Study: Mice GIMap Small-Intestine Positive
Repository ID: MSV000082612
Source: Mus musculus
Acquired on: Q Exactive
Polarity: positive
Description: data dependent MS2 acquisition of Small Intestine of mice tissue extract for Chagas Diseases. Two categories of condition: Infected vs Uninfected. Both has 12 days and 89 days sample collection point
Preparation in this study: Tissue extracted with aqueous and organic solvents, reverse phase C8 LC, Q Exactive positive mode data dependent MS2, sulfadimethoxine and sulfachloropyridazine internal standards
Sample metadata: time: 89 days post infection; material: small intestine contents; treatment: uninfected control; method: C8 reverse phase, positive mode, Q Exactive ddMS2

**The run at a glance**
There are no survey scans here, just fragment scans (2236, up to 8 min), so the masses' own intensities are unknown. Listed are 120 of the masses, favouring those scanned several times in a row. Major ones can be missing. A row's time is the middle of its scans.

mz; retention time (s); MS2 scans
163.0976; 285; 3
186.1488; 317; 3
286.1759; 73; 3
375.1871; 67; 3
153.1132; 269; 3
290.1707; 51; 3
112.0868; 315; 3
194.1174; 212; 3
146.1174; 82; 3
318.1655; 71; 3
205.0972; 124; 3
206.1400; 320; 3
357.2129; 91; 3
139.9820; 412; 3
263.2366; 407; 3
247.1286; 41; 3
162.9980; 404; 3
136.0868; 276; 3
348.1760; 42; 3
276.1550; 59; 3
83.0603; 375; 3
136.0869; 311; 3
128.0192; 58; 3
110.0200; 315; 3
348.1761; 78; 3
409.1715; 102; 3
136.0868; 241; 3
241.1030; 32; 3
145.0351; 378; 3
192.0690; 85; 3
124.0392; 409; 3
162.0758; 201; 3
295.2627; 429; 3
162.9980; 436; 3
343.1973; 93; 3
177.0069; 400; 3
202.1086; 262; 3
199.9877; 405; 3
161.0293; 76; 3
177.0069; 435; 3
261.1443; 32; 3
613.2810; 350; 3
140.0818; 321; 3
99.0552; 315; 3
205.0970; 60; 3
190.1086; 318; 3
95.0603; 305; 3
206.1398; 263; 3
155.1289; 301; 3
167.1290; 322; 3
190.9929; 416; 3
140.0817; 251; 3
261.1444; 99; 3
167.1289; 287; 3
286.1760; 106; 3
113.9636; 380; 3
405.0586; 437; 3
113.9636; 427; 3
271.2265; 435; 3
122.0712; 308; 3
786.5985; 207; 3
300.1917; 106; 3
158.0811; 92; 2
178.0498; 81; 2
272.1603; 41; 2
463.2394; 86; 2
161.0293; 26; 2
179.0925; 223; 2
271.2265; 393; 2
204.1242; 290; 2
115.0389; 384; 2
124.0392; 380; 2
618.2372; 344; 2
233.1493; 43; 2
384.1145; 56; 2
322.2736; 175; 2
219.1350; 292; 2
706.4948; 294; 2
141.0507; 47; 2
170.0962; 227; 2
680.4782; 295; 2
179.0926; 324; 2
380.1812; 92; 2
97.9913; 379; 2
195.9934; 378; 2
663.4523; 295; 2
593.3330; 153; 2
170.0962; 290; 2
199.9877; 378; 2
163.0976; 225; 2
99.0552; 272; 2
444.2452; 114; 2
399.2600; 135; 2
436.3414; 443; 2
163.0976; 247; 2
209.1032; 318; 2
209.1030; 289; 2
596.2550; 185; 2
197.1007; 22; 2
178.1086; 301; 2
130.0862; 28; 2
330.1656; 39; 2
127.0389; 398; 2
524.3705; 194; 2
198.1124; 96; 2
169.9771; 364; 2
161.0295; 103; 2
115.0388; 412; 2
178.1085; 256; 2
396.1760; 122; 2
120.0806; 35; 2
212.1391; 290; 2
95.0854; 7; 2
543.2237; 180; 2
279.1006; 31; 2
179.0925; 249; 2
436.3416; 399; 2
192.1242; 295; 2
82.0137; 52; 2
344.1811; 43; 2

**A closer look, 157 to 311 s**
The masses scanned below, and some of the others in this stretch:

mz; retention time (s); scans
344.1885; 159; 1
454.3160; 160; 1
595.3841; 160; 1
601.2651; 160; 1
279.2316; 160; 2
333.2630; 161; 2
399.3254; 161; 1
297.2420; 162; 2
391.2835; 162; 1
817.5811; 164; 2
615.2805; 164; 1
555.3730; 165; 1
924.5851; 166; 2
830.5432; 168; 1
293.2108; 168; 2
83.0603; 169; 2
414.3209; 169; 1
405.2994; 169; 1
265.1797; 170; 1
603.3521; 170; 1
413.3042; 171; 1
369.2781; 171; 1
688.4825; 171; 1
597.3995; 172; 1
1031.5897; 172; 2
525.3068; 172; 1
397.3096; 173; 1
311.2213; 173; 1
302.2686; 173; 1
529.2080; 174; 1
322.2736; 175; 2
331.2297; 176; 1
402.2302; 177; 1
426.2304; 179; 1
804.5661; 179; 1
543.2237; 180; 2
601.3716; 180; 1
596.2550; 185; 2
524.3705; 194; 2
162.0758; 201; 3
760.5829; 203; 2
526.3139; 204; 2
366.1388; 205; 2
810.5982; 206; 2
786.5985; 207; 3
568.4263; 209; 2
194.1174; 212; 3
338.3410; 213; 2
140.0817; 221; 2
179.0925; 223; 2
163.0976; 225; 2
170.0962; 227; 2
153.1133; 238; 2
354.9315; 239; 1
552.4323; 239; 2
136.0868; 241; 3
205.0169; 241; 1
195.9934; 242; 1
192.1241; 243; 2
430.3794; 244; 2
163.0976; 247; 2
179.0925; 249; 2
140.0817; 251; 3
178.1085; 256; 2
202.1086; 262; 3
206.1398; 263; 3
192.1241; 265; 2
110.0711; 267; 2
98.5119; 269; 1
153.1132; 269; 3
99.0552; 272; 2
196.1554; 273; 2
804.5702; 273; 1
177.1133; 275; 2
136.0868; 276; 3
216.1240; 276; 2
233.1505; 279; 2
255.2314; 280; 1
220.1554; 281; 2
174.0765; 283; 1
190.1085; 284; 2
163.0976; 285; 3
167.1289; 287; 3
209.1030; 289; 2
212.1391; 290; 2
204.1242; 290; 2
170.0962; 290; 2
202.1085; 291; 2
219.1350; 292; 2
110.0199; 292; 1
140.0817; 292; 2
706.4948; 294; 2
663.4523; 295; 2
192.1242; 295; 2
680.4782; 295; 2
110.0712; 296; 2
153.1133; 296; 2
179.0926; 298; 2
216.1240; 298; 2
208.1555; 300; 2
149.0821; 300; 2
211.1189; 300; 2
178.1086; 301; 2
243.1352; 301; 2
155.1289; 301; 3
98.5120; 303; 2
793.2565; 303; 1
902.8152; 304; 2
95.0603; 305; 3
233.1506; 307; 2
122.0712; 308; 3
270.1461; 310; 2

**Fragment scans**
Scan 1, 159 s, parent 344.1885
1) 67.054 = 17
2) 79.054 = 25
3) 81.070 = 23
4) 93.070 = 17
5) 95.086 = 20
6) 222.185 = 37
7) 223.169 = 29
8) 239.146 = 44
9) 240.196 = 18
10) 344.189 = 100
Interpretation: Ion formula probably C17H30NO4S+. Confidence 0.69.
Peak assignments:
- 67.054 = C5H7+
- 79.054 = C6H7+
- 81.070 = C6H9+
- 93.070 = C7H9+
- 95.086 = C7H11+
- 222.185 = C14H24NO+
- 223.169 = C14H23O2+
- 239.146 = C14H23OS+
- 240.196 = C14H26NO2+
- 344.189 = precursor

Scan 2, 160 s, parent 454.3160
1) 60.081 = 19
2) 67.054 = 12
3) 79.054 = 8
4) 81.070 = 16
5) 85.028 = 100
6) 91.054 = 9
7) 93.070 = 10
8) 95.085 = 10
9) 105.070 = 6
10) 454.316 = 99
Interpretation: Level 3: CAR 18:3;O2 | C25H43NO6 | [M+H]+.
Peak assignments:
- 60.081 = C3H10N+
- 67.054 = C5H7+
- 79.054 = C6H7+
- 81.070 = C6H9+
- 85.028 = C4H5O2+
- 91.054 = C7H7+
- 93.070 = C7H9+
- 95.085 = C7H11+
- 105.070 = C8H9+
- 454.316 = precursor

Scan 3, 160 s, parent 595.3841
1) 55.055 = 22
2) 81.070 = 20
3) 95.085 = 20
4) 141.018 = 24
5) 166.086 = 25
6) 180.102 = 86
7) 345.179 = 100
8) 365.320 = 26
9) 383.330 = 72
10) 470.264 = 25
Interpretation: The ion is C33H55O9+. Confidence 0.97. Likely class: Steroids and steroid derivatives. This scan alone may not settle the call.
Peak assignments:
- 55.055 = C4H7+
- 81.070 = C6H9+
- 95.085 = C7H11+
- 141.018 = C6H5O4+
- 365.320 = C27H41+
- 383.330 = C27H43O+

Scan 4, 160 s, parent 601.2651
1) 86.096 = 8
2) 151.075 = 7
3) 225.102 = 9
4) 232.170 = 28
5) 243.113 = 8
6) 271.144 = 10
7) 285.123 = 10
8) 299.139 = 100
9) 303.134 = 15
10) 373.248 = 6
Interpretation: Ion C33H37N4O7+, likely [M+H]+ of C33H36N4O7; structure open. Confidence 0.79. Likely class: Tetrapyrroles and derivatives.
Candidates for C33H36N4O7 [M+H]+, with the chance of each:
- C=CC1=C(C)C(=Cc2[nH]c(CC3=C(CCC(=O)O)C4(C)OC5(C=C4N3)NC(=O)C(C)=C5C=C)c(CCC(=O)O)c2C)NC1=O: 0.10
- not listed: 0.90
Peak assignments:
- 86.096 = C5H12N+
- 151.075 = C9H11O2+
- 225.102 = C14H13N2O+
- 232.170 = C15H22NO+
- 243.113 = C14H15N2O2+
- 271.144 = C16H19N2O2+
- 285.123 = C16H17N2O3+
- 299.139 = C17H19N2O3+
- 303.134 = C16H19N2O4+

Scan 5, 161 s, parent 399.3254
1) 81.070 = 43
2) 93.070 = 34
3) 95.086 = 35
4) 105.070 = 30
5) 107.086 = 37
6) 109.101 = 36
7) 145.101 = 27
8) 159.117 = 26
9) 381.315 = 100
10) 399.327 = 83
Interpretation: The ion is C27H43O2+. Confidence 1.00.
Peak assignments:
- 81.070 = C6H9+
- 93.070 = C7H9+
- 95.086 = C7H11+
- 105.070 = C8H9+
- 107.086 = C8H11+
- 109.101 = C8H13+
- 145.101 = C11H13+
- 159.117 = C12H15+
- 381.315 = C27H41O+
- 399.327 = precursor

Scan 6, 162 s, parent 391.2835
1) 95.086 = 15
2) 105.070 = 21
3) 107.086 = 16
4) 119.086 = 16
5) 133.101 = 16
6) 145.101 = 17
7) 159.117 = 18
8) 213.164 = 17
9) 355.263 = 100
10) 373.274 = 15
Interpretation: The ion is C24H39O4+. Confidence 1.00.
Peak assignments:
- 95.086 = C7H11+
- 105.070 = C8H9+
- 107.086 = C8H11+
- 119.086 = C9H11+
- 133.101 = C10H13+
- 145.101 = C11H13+
- 159.117 = C12H15+
- 213.164 = C16H21+
- 355.263 = C24H35O2+
- 373.274 = C24H37O3+

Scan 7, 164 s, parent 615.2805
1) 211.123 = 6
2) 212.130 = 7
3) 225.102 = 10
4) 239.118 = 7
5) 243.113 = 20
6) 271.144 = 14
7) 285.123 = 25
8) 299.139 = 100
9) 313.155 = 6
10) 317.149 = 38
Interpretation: Formula candidates: C34H39N4O7+, score 0.08.

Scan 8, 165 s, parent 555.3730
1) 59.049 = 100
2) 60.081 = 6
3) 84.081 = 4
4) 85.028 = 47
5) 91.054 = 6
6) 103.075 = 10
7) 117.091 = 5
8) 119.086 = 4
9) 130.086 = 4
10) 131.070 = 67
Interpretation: Ion C27H55O11+, likely [M+H]+ of C27H54O11; structure open. Confidence 0.86.
Candidates for C27H54O11 [M+H]+, with the chance of each:
- CC(O)COC(C)COC(C)COC(C)COC(C)COC(C)COC(C)COC(C)COCCC(=O)O: 0.15
- CC(O)COC(C)COC(C)COC(C)C(=O)OC(C)COC(C)COC(C)COC(C)COC(C)CO: 0.15
- CC(O)COC(C)COC(C)COC(C)COC(C)COC(C)COC(C)COC(C)COC(C)C(=O)O (in silico): 0.14
- not listed: 0.56
Peak assignments:
- 59.049 = C3H7O+
- 85.028 = C4H5O2+
- 91.054 = C7H7+
- 103.075 = C5H11O2+
- 117.091 = C6H13O2+
- 119.086 = C9H11+
- 131.070 = C6H11O3+

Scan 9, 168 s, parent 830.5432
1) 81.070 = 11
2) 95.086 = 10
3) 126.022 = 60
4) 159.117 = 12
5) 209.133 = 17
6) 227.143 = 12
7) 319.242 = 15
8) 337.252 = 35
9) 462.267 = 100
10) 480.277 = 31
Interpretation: By mass alone: 159.117 C12H15+, 95.086 C7H11+, 81.070 C6H9+.

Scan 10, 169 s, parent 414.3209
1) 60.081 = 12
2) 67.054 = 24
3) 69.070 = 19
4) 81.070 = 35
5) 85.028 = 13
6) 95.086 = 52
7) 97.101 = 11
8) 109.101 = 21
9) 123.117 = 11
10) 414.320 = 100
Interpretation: The ion is C23H44NO5+. Confidence 1.00.
Peak assignments:
- 60.081 = C3H10N+
- 67.054 = C5H7+
- 69.070 = C5H9+
- 81.070 = C6H9+
- 85.028 = C4H5O2+
- 95.086 = C7H11+
- 97.101 = C7H13+
- 109.101 = C8H13+
- 123.117 = C9H15+
- 414.320 = precursor

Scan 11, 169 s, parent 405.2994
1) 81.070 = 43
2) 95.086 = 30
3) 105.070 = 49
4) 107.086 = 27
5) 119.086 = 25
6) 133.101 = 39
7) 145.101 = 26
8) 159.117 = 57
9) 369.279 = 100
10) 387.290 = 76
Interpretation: [M+H]+ of C25H40O4; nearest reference COC(=O)CCC(C)C1CCC2C3CC(=O)C4CC(O)CCC4(C)C3CCC12C, or a close isomer.
Peak assignments:
- 81.070 = C6H9+
- 95.086 = C7H11+
- 105.070 = C8H9+
- 107.086 = C8H11+
- 119.086 = C9H11+
- 133.101 = C10H13+
- 145.101 = C11H13+
- 159.117 = C12H15+
- 369.279 = C25H37O2+
- 387.290 = C25H39O3+

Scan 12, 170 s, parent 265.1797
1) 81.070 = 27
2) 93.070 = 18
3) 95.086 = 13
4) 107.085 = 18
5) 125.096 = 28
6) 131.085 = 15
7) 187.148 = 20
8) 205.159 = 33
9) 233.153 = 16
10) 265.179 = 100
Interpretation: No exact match. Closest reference: FA 18:3;O2 ([M+H-H2O]+ 293.2111), shifted by -28.0313 (-C2H4). Ion formula C16H25O3+. The link is tentative.
Peak assignments:
- 81.070 = C6H9+
- 93.070 = C7H9+
- 95.086 = C7H11+
- 107.085 = C8H11+
- 125.096 = C8H13O+
- 131.085 = C10H11+
- 265.179 = precursor

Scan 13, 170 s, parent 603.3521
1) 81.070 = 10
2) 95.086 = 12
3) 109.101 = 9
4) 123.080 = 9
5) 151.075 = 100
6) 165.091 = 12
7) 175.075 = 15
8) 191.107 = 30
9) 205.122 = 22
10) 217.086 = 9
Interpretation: The ion is C34H51O9+. Confidence 0.92.
Peak assignments:
- 81.070 = C6H9+
- 95.086 = C7H11+
- 109.101 = C8H13+
- 123.080 = C8H11O+
- 151.075 = C9H11O2+
- 165.091 = C10H13O2+
- 175.075 = C11H11O2+
- 191.107 = C12H15O2+
- 205.122 = C13H17O2+
- 217.086 = C13H13O3+

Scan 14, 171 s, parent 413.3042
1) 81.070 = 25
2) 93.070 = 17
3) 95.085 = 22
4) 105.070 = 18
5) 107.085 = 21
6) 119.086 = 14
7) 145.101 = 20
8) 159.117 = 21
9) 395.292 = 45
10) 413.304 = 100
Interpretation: By mass alone: 159.117 C12H15+, 145.101 C11H13+, 119.086 C9H11+, 107.085 C8H11+, 105.070 C8H9+, 95.085 C7H11+, 93.070 C7H9+, 81.070 C6H9+.

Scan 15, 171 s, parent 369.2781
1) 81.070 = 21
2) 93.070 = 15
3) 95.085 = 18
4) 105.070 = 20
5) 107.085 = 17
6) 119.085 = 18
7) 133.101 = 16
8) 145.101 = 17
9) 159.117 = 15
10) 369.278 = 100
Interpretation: Appears at about the same time as scan 11, and the two masses fit one molecule, C25H40O4, as [M+H]+ there and [M+H-2H2O]+ here. The ion is then C25H37O2+.
Peak assignments:
- 81.070 = C6H9+
- 93.070 = C7H9+
- 95.085 = C7H11+
- 105.070 = C8H9+
- 107.085 = C8H11+
- 119.085 = C9H11+
- 133.101 = C10H13+
- 145.101 = C11H13+
- 159.117 = C12H15+
- 369.278 = precursor

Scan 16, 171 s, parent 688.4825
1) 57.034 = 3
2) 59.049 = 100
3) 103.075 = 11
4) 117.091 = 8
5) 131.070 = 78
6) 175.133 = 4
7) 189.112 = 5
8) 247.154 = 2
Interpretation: Ion C33H70NO13+, likely [M+NH4]+ of C33H66O13; structure open. Confidence 0.96. Likely class: Organooxygen compounds.
Candidates for C33H66O13 [M+NH4]+, with the chance of each:
- CC(O)COC(C)COC(C)COC(C)COC(C)COC(C)COC(C)COC(C)COC(C)COC(C)COC(C)C(=O)O (in silico): 0.10
- CC(O)COC(C)COC(C)COC(C)COC(C)COC(C)COC(C)COC(C)COC(C)COC(C)COCCC(=O)O: 0.08
- not listed: 0.82
Peak assignments:
- 59.049 = C3H7O+
- 103.075 = C5H11O2+
- 117.091 = C6H13O2+
- 131.070 = C6H11O3+
- 175.133 = C9H19O3+
- 189.112 = C9H17O4+

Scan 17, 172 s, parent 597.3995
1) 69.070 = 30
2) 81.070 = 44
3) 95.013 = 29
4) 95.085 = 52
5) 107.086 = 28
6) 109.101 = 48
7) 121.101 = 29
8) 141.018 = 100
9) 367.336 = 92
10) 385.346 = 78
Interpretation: Ion C33H57O9+, likely [M+H]+ of C33H56O9; structure open. Confidence 0.90. Likely class: Steroids and steroid derivatives.
Peak assignments:
- 69.070 = C5H9+
- 81.070 = C6H9+
- 95.013 = C5H3O2+
- 95.085 = C7H11+
- 107.086 = C8H11+
- 109.101 = C8H13+
- 121.101 = C9H13+
- 141.018 = C6H5O4+
- 367.336 = C27H43+
- 385.346 = C27H45O+

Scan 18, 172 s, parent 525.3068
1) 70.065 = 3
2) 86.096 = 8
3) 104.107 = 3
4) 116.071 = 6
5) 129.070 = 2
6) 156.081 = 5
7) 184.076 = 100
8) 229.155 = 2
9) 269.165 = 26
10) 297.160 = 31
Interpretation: Formula candidates: C29H41N4O5+, score 0.40. By mass alone: 156.081 C11H10N+, 116.071 C5H10NO2+, 86.096 C5H12N+.

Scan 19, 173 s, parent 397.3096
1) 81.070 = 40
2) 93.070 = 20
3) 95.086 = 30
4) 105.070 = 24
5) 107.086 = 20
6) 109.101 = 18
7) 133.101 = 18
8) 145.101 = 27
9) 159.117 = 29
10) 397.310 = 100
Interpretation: The ion is C27H41O2+. Confidence 1.00.
Peak assignments:
- 81.070 = C6H9+
- 93.070 = C7H9+
- 95.086 = C7H11+
- 105.070 = C8H9+
- 107.086 = C8H11+
- 109.101 = C8H13+
- 133.101 = C10H13+
- 145.101 = C11H13+
- 159.117 = C12H15+
- 397.310 = precursor

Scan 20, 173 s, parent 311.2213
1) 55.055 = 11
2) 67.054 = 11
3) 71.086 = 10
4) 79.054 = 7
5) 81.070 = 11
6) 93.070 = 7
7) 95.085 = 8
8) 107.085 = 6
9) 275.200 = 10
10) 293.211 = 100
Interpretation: The ion is C18H31O4+. Confidence 1.00.
Peak assignments:
- 55.055 = C4H7+
- 67.054 = C5H7+
- 71.086 = C5H11+
- 79.054 = C6H7+
- 81.070 = C6H9+
- 93.070 = C7H9+
- 95.085 = C7H11+
- 107.085 = C8H11+
- 275.200 = C18H27O2+
- 293.211 = C18H29O3+

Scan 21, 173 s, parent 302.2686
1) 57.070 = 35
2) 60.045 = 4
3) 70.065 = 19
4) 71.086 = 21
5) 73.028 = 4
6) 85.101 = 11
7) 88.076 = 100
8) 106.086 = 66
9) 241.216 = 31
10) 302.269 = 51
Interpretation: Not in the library, but it fragments like Lauryl diethanolamide (CCCCCCCCCCCC(=O)N(CCO)CCO) offset by +14.0157 = +CH2. Ion C17H36NO3+, neutral C17H35NO3. Suggests one more CH2 (methylated form or homolog). The formula is firmer than the structure.
Peak assignments:
- 57.070 = C4H9+
- 60.045 = C2H6NO+
- 70.065 = C4H8N+
- 71.086 = C5H11+
- 73.028 = C3H5O2+
- 85.101 = C6H13+
- 88.076 = C4H10NO+
- 106.086 = C4H12NO2+
- 241.216 = C15H29O2+
- 302.269 = precursor

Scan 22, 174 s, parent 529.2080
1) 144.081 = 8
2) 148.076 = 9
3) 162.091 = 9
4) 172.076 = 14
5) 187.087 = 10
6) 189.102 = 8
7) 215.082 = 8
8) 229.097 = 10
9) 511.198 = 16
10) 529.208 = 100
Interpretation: Ion C29H29N4O6+, likely [M+H]+ of C29H28N4O6; structure open. Confidence 0.86.
Peak assignments:
- 144.081 = C10H10N+
- 148.076 = C9H10NO+
- 162.091 = C10H12NO+
- 172.076 = C11H10NO+
- 187.087 = C11H11N2O+
- 189.102 = C11H13N2O+
- 215.082 = C12H11N2O2+
- 229.097 = C13H13N2O2+
- 511.198 = C29H27N4O5+
- 529.208 = precursor

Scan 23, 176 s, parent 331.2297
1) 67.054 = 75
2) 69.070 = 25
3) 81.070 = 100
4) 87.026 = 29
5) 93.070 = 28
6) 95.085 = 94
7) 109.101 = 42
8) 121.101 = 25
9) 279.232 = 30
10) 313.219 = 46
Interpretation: Formula candidates: C18H35O3S+, score 0.72. Under C18H35O3S+: fragments: 313.219 C18H33O2S+, 279.232 C18H31O2+, 121.101 C9H13+, 109.101 C8H13+, 95.085 C7H11+, 93.070 C7H9+, 87.026 C4H7S+, 81.070 C6H9+, 69.070 C5H9+, 67.054 C5H7+. Neutral losses: H2O to 313.219.

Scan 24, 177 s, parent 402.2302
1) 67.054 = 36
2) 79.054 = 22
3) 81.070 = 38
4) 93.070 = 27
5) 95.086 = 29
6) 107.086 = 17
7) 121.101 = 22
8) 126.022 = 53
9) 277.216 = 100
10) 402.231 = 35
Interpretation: Tentatively the lipid FA 18:3;O amide of taurine (C20H35NO5S, [M+H]+). Confidence 0.61.
Peak assignments:
- 67.054 = C5H7+
- 79.054 = C6H7+
- 81.070 = C6H9+
- 93.070 = C7H9+
- 95.086 = C7H11+
- 107.086 = C8H11+
- 121.101 = C9H13+
- 126.022 = C2H8NO3S+
- 277.216 = C18H29O2+
- 402.231 = precursor

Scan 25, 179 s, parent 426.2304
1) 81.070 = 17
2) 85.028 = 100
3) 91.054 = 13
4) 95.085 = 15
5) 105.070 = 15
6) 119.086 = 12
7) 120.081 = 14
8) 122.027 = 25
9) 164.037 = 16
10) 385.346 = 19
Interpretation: Formula candidates: C22H36NO5S+, score 0.80. Under C22H36NO5S+: peaks explained: 164.037 C5H10NO3S+, 122.027 C3H8NO2S+, 120.081 C8H10N+, 119.086 C9H11+, 105.070 C8H9+, 95.085 C7H11+, 91.054 C7H7+, 85.028 C4H5O2+, 81.070 C6H9+.

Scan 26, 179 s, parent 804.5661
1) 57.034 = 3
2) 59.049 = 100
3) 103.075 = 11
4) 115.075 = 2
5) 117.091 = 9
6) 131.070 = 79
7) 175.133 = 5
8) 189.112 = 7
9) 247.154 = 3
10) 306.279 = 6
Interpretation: Ion formula probably C39H82NO15+. Confidence 0.69.
Candidates for C39H78O15 [M+NH4]+, with the chance of each:
- CC(O)COC(C)COC(C)COC(C)COC(C)COC(C)COC(C)COC(C)COC(C)COC(C)COC(C)COC(C)COC(C)C(=O)O (in silico): 0.11
- CC(O)COC(C)COC(C)COC(C)COC(C)COC(C)COC(C)COC(C)COC(C)COC(C)COC(C)COC(C)COCCC(=O)O: 0.06
- not listed: 0.83
Peak assignments:
- 59.049 = C3H7O+
- 103.075 = C5H11O2+
- 117.091 = C6H13O2+
- 131.070 = C6H11O3+
- 175.133 = C9H19O3+
- 189.112 = C9H17O4+
- 306.279 = C20H36NO+

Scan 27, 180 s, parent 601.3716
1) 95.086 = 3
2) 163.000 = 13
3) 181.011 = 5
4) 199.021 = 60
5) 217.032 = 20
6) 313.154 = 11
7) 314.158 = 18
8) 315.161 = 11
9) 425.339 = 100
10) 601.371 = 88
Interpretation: Ion C33H54NaO8+, likely [M+Na]+ of C33H54O8; structure open. This scan alone may not settle the call. Confidence 0.80.
Candidates for C33H54O8 [M+Na]+, with the chance of each:
- CC(C)CC(=O)CC(C)C1CCC2C3CCC4CC(OC5OC(C(=O)O)C(O)C(O)C5O)CCC4(C)C3CCC12C: 0.11
- not listed: 0.89
Peak assignments:
- 163.000 = C6H4NaO4+
- 181.011 = C6H6NaO5+
- 199.021 = C6H8NaO6+
- 217.032 = C6H10NaO7+
- 425.339 = C27H46NaO2+
- 601.371 = precursor

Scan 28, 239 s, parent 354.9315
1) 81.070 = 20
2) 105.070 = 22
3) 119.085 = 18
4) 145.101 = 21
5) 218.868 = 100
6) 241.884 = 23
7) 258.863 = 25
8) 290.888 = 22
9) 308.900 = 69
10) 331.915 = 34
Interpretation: Reads as inorganic or metal-containing ion. This scan alone may not settle the call. Confidence 0.78.

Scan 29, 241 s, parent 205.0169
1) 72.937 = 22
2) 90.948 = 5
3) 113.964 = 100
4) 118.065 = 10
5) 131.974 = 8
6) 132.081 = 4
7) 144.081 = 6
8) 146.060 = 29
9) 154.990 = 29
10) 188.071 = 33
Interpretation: Likely iron adduct ion: FeC7H9N4+. Confidence 0.93.

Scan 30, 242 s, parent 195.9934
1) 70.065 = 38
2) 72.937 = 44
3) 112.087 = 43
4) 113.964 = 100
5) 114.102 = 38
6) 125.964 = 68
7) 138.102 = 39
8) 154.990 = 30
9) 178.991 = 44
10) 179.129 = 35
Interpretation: Reads as inorganic or metal-containing ion. Confidence 0.80.

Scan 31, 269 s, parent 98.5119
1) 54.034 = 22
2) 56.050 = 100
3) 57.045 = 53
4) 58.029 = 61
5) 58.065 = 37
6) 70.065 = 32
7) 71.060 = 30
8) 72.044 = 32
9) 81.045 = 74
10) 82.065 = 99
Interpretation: No confident match or formula.

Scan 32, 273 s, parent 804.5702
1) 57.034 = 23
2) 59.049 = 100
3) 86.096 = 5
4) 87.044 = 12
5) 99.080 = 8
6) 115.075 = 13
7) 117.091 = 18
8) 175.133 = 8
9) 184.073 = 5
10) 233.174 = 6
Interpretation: By mass alone: 117.091 C6H13O2+, 115.075 C6H11O2+, 99.080 C6H11O+, 87.044 C4H7O2+, 59.049 C3H7O+, 57.034 C3H5O+.

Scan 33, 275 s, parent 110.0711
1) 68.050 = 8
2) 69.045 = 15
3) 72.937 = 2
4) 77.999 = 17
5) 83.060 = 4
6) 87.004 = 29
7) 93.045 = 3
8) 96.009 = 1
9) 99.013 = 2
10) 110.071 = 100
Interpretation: Ion formula probably C5H8N3+.

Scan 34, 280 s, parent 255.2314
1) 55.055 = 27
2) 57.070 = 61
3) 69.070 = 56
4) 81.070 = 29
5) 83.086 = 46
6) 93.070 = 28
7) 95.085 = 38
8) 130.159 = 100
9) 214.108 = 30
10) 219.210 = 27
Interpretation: The ion is C16H31O2+. Confidence 1.00.
Peak assignments:
- 55.055 = C4H7+
- 57.070 = C4H9+
- 69.070 = C5H9+
- 81.070 = C6H9+
- 83.086 = C6H11+
- 93.070 = C7H9+
- 95.085 = C7H11+
- 219.210 = C16H27+

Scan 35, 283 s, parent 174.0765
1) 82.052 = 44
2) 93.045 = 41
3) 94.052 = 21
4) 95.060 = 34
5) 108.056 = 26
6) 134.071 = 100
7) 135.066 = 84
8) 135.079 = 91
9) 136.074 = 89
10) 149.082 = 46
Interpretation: By mass alone: 135.066 C6H7N4+, 108.056 C5H6N3+, 95.060 C5H7N2+, 93.045 C5H5N2+.

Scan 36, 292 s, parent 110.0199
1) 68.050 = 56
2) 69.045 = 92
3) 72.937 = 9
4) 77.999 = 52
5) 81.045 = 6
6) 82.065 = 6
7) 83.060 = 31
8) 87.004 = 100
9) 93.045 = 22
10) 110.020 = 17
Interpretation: Unknown.

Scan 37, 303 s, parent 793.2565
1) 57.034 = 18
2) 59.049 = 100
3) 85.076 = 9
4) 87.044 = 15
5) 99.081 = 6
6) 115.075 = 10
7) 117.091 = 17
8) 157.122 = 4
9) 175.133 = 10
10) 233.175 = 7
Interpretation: By mass alone: 117.091 C6H13O2+, 115.075 C6H11O2+, 99.081 C6H11O+, 87.044 C4H7O2+, 85.076 C4H9N2+, 59.049 C3H7O+, 57.034 C3H5O+.

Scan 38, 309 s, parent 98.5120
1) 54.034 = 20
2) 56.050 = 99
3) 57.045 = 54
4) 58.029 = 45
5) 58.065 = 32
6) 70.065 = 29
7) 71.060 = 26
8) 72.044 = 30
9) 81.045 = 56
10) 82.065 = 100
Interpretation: No confident match or formula.

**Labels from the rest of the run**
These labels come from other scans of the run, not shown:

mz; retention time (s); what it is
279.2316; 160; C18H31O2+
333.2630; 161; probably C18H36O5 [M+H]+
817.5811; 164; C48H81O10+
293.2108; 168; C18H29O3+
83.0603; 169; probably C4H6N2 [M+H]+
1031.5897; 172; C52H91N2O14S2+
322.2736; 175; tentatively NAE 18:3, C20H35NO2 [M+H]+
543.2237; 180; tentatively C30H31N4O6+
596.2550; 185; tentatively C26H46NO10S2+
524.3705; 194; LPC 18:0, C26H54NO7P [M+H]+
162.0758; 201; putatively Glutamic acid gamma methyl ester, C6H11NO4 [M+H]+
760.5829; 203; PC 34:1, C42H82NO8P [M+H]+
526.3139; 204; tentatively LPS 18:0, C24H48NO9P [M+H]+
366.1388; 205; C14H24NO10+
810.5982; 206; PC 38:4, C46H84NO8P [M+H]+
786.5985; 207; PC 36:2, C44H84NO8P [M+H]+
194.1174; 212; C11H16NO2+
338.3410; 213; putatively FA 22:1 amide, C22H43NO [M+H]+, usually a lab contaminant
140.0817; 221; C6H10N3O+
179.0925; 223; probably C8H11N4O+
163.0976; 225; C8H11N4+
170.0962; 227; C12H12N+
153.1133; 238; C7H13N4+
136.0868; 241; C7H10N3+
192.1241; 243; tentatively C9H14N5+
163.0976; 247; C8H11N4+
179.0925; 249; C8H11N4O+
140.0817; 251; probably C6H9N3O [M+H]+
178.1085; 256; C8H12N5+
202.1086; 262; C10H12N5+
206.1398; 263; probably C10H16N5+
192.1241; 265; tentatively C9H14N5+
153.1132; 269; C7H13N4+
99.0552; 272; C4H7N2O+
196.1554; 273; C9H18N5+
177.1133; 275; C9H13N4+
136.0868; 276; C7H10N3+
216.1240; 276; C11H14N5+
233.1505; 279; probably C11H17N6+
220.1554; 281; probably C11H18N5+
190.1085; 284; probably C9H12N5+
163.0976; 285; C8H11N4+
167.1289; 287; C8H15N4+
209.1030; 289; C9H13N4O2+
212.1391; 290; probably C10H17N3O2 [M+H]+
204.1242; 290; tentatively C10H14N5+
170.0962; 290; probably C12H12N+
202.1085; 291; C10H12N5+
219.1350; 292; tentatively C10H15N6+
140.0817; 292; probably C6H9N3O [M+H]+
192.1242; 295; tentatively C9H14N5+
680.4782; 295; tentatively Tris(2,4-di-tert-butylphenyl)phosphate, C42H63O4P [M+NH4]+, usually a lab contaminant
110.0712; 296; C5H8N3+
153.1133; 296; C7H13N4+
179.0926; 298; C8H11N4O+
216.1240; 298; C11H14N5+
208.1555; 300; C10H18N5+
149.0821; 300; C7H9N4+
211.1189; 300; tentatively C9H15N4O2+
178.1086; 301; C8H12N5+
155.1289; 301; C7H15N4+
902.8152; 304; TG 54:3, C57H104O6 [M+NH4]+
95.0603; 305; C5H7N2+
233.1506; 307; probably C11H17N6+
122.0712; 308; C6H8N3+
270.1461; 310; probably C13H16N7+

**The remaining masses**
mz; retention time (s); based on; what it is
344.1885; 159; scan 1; tentatively C17H30NO4S+
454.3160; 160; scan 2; CAR 18:3;O2, C25H43NO6 [M+H]+
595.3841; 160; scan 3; probably C33H55O9+
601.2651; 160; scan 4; probably C33H36N4O7 [M+H]+
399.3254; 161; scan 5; C27H43O2+
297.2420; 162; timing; probably [M+H-2H2O]+ of the molecule that gives 333.2630 (C18H36O5)
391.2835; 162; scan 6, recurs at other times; C24H39O4+ (perhaps background, or a peak's tail)
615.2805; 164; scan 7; unknown
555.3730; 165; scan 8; probably C27H54O11 [M+H]+
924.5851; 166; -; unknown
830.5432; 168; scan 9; unknown
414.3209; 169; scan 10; C23H44NO5+
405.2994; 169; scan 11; tentatively COC(=O)CCC(C)C1CCC2C3CC(=O)C4CC(O)CCC4(C)C3CCC12C or an isomer, C25H40O4 [M+H]+
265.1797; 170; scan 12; C16H25O3+
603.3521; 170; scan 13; C34H51O9+
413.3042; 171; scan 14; unknown
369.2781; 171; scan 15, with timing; probably [M+H-2H2O]+ of the molecule that gives 405.2994 (C25H40O4)
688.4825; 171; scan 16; probably C33H66O13 [M+NH4]+
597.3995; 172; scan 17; probably C33H56O9 [M+H]+
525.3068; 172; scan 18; unknown
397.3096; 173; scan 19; C27H41O2+
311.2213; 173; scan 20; C18H31O4+
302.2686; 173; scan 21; C17H36NO3+
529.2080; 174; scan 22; probably C29H28N4O6 [M+H]+
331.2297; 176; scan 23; unknown
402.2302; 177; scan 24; tentatively FA 18:3;O amide of taurine, C20H35NO5S [M+H]+
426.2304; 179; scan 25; unknown
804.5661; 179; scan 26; tentatively C39H82NO15+
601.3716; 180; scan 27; probably C33H54O8 [M+Na]+
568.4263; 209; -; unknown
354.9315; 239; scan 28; probably an inorganic or metal-containing ion
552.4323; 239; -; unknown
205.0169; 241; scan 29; probably an iron adduct ion
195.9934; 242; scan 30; probably an inorganic or metal-containing ion
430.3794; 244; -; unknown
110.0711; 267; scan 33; tentatively C5H8N3+
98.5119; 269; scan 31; unknown
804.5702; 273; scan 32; unknown
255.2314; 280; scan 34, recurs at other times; C16H31O2+ (perhaps background, or a peak's tail)
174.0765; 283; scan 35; unknown
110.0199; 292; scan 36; unknown
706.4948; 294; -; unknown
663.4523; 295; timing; probably [M+H]+ of the molecule that gives 680.4782 (tentatively Tris(2,4-di-tert-butylphenyl)phosphate), usually a lab contaminant
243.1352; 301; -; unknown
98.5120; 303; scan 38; unknown
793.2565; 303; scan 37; unknown

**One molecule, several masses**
- At 161 s, 2 masses probably come from one molecule, C18H36O5: 333.2630 [M+H]+ and 297.2420 [M+H-2H2O]+.
- At 169 s, 2 masses probably come from one molecule, tentatively COC(=O)CCC(C)C1CCC2C3CC(=O)C4CC(O)CCC4(C)C3CCC12C or an isomer (C25H40O4): 405.2994 [M+H]+ and 369.2781 [M+H-2H2O]+.
- At 295 s, 2 masses probably come from one molecule, tentatively Tris(2,4-di-tert-butylphenyl)phosphate (C42H63O4P), usually a lab contaminant: 680.4782 [M+NH4]+ and 663.4523 [M+H]+.